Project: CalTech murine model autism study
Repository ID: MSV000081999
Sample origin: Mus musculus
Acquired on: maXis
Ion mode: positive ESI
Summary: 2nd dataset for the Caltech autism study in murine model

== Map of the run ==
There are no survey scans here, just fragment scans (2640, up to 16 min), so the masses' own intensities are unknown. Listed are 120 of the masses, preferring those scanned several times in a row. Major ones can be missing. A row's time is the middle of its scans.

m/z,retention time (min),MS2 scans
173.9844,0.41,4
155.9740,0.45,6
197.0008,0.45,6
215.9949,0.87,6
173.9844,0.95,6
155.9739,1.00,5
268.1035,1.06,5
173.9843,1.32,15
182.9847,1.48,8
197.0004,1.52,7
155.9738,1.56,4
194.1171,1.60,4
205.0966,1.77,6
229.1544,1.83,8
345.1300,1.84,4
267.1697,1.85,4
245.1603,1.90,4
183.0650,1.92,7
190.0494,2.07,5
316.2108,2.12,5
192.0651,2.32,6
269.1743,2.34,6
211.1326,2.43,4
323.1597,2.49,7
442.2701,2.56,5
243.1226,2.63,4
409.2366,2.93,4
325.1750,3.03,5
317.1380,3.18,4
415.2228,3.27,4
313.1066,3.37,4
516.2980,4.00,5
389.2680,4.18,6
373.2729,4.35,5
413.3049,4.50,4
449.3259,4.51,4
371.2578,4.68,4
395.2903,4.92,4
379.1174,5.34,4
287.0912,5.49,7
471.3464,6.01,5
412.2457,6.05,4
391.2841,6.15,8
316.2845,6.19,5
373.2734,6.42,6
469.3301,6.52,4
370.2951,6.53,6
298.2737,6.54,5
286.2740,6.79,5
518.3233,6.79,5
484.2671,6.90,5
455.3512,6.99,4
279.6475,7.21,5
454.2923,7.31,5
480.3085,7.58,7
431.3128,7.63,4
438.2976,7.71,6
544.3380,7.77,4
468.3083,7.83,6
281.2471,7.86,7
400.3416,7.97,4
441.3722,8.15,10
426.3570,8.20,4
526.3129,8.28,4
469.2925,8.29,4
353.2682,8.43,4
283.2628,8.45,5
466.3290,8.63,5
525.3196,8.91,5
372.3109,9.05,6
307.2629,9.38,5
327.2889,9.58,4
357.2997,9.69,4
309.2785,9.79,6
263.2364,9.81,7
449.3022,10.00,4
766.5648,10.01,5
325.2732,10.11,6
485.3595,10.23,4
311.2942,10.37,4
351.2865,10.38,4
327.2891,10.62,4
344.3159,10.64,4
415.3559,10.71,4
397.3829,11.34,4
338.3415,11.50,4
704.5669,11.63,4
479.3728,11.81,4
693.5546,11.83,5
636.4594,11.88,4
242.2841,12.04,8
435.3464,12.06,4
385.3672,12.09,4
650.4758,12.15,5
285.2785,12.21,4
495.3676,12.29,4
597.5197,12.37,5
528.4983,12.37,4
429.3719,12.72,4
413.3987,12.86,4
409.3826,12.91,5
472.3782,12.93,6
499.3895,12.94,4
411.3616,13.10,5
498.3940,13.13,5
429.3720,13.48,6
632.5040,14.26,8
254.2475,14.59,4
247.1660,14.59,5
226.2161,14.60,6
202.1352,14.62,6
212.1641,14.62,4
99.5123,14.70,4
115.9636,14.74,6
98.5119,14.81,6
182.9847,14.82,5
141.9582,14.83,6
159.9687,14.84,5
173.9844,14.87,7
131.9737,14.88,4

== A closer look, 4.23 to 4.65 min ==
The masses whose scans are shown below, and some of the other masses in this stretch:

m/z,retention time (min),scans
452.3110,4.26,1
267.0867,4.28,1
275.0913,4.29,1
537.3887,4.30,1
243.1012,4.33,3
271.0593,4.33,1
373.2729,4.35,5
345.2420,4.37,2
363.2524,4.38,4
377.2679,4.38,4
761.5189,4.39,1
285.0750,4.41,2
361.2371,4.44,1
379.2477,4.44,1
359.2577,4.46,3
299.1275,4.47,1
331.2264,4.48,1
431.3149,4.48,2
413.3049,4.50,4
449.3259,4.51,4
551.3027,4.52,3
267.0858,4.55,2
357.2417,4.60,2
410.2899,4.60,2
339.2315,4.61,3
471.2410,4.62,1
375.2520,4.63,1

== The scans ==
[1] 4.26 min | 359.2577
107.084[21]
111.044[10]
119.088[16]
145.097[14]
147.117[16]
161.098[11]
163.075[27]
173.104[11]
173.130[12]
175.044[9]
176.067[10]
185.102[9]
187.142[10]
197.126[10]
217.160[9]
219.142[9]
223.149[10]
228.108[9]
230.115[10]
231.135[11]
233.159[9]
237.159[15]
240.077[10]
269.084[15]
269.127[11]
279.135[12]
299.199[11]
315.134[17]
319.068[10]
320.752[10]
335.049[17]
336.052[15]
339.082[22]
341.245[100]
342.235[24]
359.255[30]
Assigned ions: 341.245 C23H33O2+, 163.075 C10H11O2+, 147.117 C11H15+. Ion formula C23H35O3+; adduct and structure open. Some main peaks are unassigned, so the spectrum may be mixed.

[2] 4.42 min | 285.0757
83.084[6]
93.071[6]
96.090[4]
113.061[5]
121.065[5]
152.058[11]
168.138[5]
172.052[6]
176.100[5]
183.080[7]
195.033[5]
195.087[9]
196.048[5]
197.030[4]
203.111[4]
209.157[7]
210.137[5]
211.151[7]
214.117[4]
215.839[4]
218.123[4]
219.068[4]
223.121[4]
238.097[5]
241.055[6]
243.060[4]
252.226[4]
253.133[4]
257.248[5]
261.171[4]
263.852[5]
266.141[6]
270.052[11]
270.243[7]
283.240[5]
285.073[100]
Peaks explained: 183.080 C13H11O+, 121.065 C8H9O+. Ion formula probably C16H13O5+.

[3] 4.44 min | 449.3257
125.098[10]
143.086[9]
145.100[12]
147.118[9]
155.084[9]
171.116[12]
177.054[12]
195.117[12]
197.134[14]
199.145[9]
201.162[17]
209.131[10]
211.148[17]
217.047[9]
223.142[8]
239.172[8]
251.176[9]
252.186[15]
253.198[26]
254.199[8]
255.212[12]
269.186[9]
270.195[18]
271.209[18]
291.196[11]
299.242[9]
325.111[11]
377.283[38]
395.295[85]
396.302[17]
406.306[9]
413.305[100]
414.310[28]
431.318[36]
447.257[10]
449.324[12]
Mass differences fit 2 H2O to 413.305. Assigned product ions: 413.305 C27H41O3+, 377.283 C27H37O+, 211.148 C16H19+. Ion formula C27H45O5+; adduct and structure open.

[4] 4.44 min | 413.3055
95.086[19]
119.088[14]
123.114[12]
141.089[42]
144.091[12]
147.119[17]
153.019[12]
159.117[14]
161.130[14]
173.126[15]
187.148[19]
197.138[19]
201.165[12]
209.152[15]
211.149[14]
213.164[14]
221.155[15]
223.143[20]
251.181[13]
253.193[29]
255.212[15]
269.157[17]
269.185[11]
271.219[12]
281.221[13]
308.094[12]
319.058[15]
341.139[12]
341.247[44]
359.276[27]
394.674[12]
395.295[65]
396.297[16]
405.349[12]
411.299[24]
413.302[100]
Mass differences fit H2O to 395.295. Ion formula C27H41O3+; adduct and structure open. This scan alone may not settle the call.

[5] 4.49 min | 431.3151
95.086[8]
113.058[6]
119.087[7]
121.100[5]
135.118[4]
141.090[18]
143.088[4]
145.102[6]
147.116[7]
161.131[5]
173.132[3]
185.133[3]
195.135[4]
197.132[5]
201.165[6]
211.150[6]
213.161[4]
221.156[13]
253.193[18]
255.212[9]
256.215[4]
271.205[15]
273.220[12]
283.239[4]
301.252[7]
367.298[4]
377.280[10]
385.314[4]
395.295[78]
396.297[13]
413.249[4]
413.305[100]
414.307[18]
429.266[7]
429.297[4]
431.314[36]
Peaks explained: 271.205 C19H27O+, 141.090 C8H13O2+. Ion formula C27H43O4+; adduct and structure open.

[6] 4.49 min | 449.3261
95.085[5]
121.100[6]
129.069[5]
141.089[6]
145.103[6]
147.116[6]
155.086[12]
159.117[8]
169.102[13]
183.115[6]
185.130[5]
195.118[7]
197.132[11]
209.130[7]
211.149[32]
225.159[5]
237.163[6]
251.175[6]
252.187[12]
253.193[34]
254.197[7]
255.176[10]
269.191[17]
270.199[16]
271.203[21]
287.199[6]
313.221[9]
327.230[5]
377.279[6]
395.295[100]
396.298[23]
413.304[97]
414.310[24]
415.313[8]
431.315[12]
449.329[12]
Mass differences fit H2O to 431.315, 2 H2O to 413.304. Ion formula C27H45O5+; adduct and structure open. This scan alone may not settle the call.

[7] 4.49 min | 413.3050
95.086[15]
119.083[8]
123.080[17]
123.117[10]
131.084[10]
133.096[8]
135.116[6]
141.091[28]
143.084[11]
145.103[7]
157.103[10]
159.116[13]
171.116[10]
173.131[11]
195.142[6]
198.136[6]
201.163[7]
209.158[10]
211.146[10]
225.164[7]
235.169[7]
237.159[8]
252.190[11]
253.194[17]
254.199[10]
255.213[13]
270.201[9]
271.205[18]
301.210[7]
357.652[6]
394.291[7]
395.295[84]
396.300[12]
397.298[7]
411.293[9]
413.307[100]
Fragments with one fitting formula: 171.116 C13H15+, 159.116 C12H15+, 135.116 C10H15+, 133.096 C5H13N2O2+, 123.080 C8H11O+.

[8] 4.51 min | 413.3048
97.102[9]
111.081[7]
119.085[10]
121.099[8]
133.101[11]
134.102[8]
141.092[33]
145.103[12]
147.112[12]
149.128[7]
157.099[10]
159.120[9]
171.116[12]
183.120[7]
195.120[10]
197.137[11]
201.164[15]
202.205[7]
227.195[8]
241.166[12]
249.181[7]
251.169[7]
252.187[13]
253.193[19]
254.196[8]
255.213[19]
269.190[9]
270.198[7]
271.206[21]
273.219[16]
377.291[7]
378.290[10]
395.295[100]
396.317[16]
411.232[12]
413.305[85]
Assigned ions: 271.206 C19H27O+, 253.193 C19H25+. Ion formula C27H41O3+; adduct and structure open.

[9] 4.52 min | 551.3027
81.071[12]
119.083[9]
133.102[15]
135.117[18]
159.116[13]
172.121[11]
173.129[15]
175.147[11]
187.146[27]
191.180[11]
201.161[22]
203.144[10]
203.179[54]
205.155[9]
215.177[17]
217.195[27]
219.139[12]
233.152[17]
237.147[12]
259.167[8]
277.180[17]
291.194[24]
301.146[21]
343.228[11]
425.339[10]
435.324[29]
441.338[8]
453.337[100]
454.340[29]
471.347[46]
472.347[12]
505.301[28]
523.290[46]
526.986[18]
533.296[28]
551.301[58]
Ion formula probably C30H47O7S+. This scan alone may not settle the call.

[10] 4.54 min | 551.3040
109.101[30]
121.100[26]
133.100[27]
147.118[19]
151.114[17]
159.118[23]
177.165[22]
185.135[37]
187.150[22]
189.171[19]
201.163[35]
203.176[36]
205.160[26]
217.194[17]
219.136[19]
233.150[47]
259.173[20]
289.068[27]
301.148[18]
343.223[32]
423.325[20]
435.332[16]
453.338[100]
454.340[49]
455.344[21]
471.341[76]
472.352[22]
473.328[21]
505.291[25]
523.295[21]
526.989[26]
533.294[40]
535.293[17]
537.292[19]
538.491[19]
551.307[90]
Ion formula probably C30H47O7S+. This scan alone may not settle the call.

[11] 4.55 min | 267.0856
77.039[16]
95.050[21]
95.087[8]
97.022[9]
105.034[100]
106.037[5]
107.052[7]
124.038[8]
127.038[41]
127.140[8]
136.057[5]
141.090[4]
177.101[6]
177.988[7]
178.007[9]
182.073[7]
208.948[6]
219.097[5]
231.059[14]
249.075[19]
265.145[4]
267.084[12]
Mass differences fit H2O to 249.075. Ion formula probably C13H15O6+.

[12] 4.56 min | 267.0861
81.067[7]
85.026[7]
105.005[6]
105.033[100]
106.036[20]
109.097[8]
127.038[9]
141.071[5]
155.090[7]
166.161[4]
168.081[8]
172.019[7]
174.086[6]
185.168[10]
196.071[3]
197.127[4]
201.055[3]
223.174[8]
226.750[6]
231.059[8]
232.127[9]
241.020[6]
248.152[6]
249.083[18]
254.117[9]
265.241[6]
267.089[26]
Mass differences fit C6H10O5 to 105.033. Fragment formulas: 127.038 C6H7O3+, 105.033 C7H5O+. Ion formula probably C13H15O6+.

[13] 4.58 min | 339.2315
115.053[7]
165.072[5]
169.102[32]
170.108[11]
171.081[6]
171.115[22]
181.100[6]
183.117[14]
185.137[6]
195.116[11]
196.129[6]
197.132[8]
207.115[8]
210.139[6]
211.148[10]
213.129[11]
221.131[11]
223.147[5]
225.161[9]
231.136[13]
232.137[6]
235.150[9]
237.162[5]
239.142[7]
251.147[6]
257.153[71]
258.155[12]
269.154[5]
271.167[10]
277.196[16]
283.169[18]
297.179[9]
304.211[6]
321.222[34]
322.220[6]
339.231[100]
Mass differences fit C4H8 to 283.169, C5H8 to 271.167. Ion formula probably C23H31O2+. This scan alone may not settle the call.

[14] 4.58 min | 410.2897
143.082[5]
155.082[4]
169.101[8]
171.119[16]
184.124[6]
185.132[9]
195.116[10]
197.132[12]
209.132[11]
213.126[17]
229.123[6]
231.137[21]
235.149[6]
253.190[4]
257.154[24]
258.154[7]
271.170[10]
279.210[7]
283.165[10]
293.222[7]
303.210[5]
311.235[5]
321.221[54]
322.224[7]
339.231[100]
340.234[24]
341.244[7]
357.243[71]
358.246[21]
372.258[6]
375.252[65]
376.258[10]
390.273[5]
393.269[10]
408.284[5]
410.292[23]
Fragments: 375.252 C23H35O4+, 339.231 C23H31O2+, 321.221 C23H29O+. Ion C23H40NO5+, likely [M+NH4]+ of C23H36O5; structure open.
Structure candidates for C23H36O5 [M+NH4]+, most likely first:
- CC(CC(=O)O)C1CCC2C3C(=O)CC4CC(O)CCC4(C)C3CC(O)C12C 0.48
- CC12CCC(O)CC1CC(=O)C1C2CC(O)C2(C)C(CCCC(=O)O)CCC12 0.05
- CC(CCC(=O)O)C1CCC2C3C(O)CC4CC(O)CCC4(C)C3CC3OC312 0.04
- other 0.43

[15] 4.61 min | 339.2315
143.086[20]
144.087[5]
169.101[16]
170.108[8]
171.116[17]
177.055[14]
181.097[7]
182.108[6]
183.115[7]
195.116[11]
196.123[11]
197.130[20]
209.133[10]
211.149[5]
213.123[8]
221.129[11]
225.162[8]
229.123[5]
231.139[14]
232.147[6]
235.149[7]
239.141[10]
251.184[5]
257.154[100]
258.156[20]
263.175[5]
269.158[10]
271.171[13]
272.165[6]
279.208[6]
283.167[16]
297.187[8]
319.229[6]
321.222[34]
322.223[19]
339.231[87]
Ion formula probably C23H31O2+. This scan alone may not settle the call.

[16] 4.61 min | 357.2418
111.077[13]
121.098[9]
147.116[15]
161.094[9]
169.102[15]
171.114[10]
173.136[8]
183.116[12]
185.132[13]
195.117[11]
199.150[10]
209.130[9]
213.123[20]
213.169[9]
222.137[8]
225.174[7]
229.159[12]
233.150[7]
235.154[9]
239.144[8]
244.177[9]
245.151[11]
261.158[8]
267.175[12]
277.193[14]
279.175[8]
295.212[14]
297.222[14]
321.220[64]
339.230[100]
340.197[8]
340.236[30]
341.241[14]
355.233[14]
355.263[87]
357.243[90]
Elutes with scan 14, and together they fit one molecule, C23H36O5, as [M+NH4]+ there and [M+H-2H2O]+ here. The ion is then C23H33O3+.

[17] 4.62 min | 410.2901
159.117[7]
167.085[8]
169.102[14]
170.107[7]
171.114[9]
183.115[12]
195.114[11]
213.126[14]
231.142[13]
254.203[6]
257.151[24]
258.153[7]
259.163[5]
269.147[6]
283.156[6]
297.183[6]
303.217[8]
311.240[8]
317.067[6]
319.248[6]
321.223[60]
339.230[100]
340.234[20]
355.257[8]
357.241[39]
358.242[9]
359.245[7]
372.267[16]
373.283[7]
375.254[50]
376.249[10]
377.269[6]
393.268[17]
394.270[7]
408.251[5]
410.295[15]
Peaks explained: 357.241 C23H33O3+, 339.230 C23H31O2+, 213.126 C15H17O+, 167.085 C13H11+. Ion C23H40NO5+, likely [M+NH4]+ of C23H36O5; structure open.

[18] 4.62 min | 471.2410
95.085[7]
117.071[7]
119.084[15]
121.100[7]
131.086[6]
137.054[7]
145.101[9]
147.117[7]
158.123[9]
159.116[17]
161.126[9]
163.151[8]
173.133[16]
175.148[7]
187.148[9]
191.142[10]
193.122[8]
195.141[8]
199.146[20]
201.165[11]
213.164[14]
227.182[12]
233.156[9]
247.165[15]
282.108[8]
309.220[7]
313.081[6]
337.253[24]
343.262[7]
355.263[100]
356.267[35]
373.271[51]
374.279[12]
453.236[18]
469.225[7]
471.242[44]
Assigned product ions: 159.116 C12H15+, 119.084 C9H11+. Ion formula probably C24H39O7S+.

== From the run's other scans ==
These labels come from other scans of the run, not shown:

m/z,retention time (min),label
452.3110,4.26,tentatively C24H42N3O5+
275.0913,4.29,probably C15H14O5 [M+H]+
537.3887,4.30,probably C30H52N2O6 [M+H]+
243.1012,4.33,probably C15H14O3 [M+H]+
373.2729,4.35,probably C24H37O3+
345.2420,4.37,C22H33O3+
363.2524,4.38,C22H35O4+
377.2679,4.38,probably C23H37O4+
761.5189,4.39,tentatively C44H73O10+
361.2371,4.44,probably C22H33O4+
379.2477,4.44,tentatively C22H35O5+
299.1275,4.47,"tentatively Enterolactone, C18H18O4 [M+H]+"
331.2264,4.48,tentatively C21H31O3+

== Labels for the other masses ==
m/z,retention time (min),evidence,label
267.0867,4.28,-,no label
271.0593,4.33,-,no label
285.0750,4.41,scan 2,tentatively C16H13O5+
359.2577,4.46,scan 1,probably C23H35O3+ (the spectrum may be mixed)
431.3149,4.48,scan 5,probably C27H43O4+
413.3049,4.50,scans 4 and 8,probably C27H41O3+
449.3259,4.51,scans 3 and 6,probably C27H45O5+
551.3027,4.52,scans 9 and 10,tentatively C30H47O7S+
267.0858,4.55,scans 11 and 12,tentatively C13H15O6+
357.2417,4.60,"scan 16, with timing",probably [M+H-2H2O]+ of the molecule that gives 410.2899 (C23H36O5)
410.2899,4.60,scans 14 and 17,probably C23H36O5 [M+NH4]+
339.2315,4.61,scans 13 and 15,tentatively C23H31O2+
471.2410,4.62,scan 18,tentatively C24H39O7S+
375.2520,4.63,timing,probably [M+H-H2O]+ of the molecule that gives 410.2899 (C23H36O5)

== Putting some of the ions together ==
- At 4.60 min, 3 masses probably come from one molecule, C23H36O5: 410.2899 [M+NH4]+, 375.2520 [M+H-H2O]+ and 357.2417 [M+H-2H2O]+.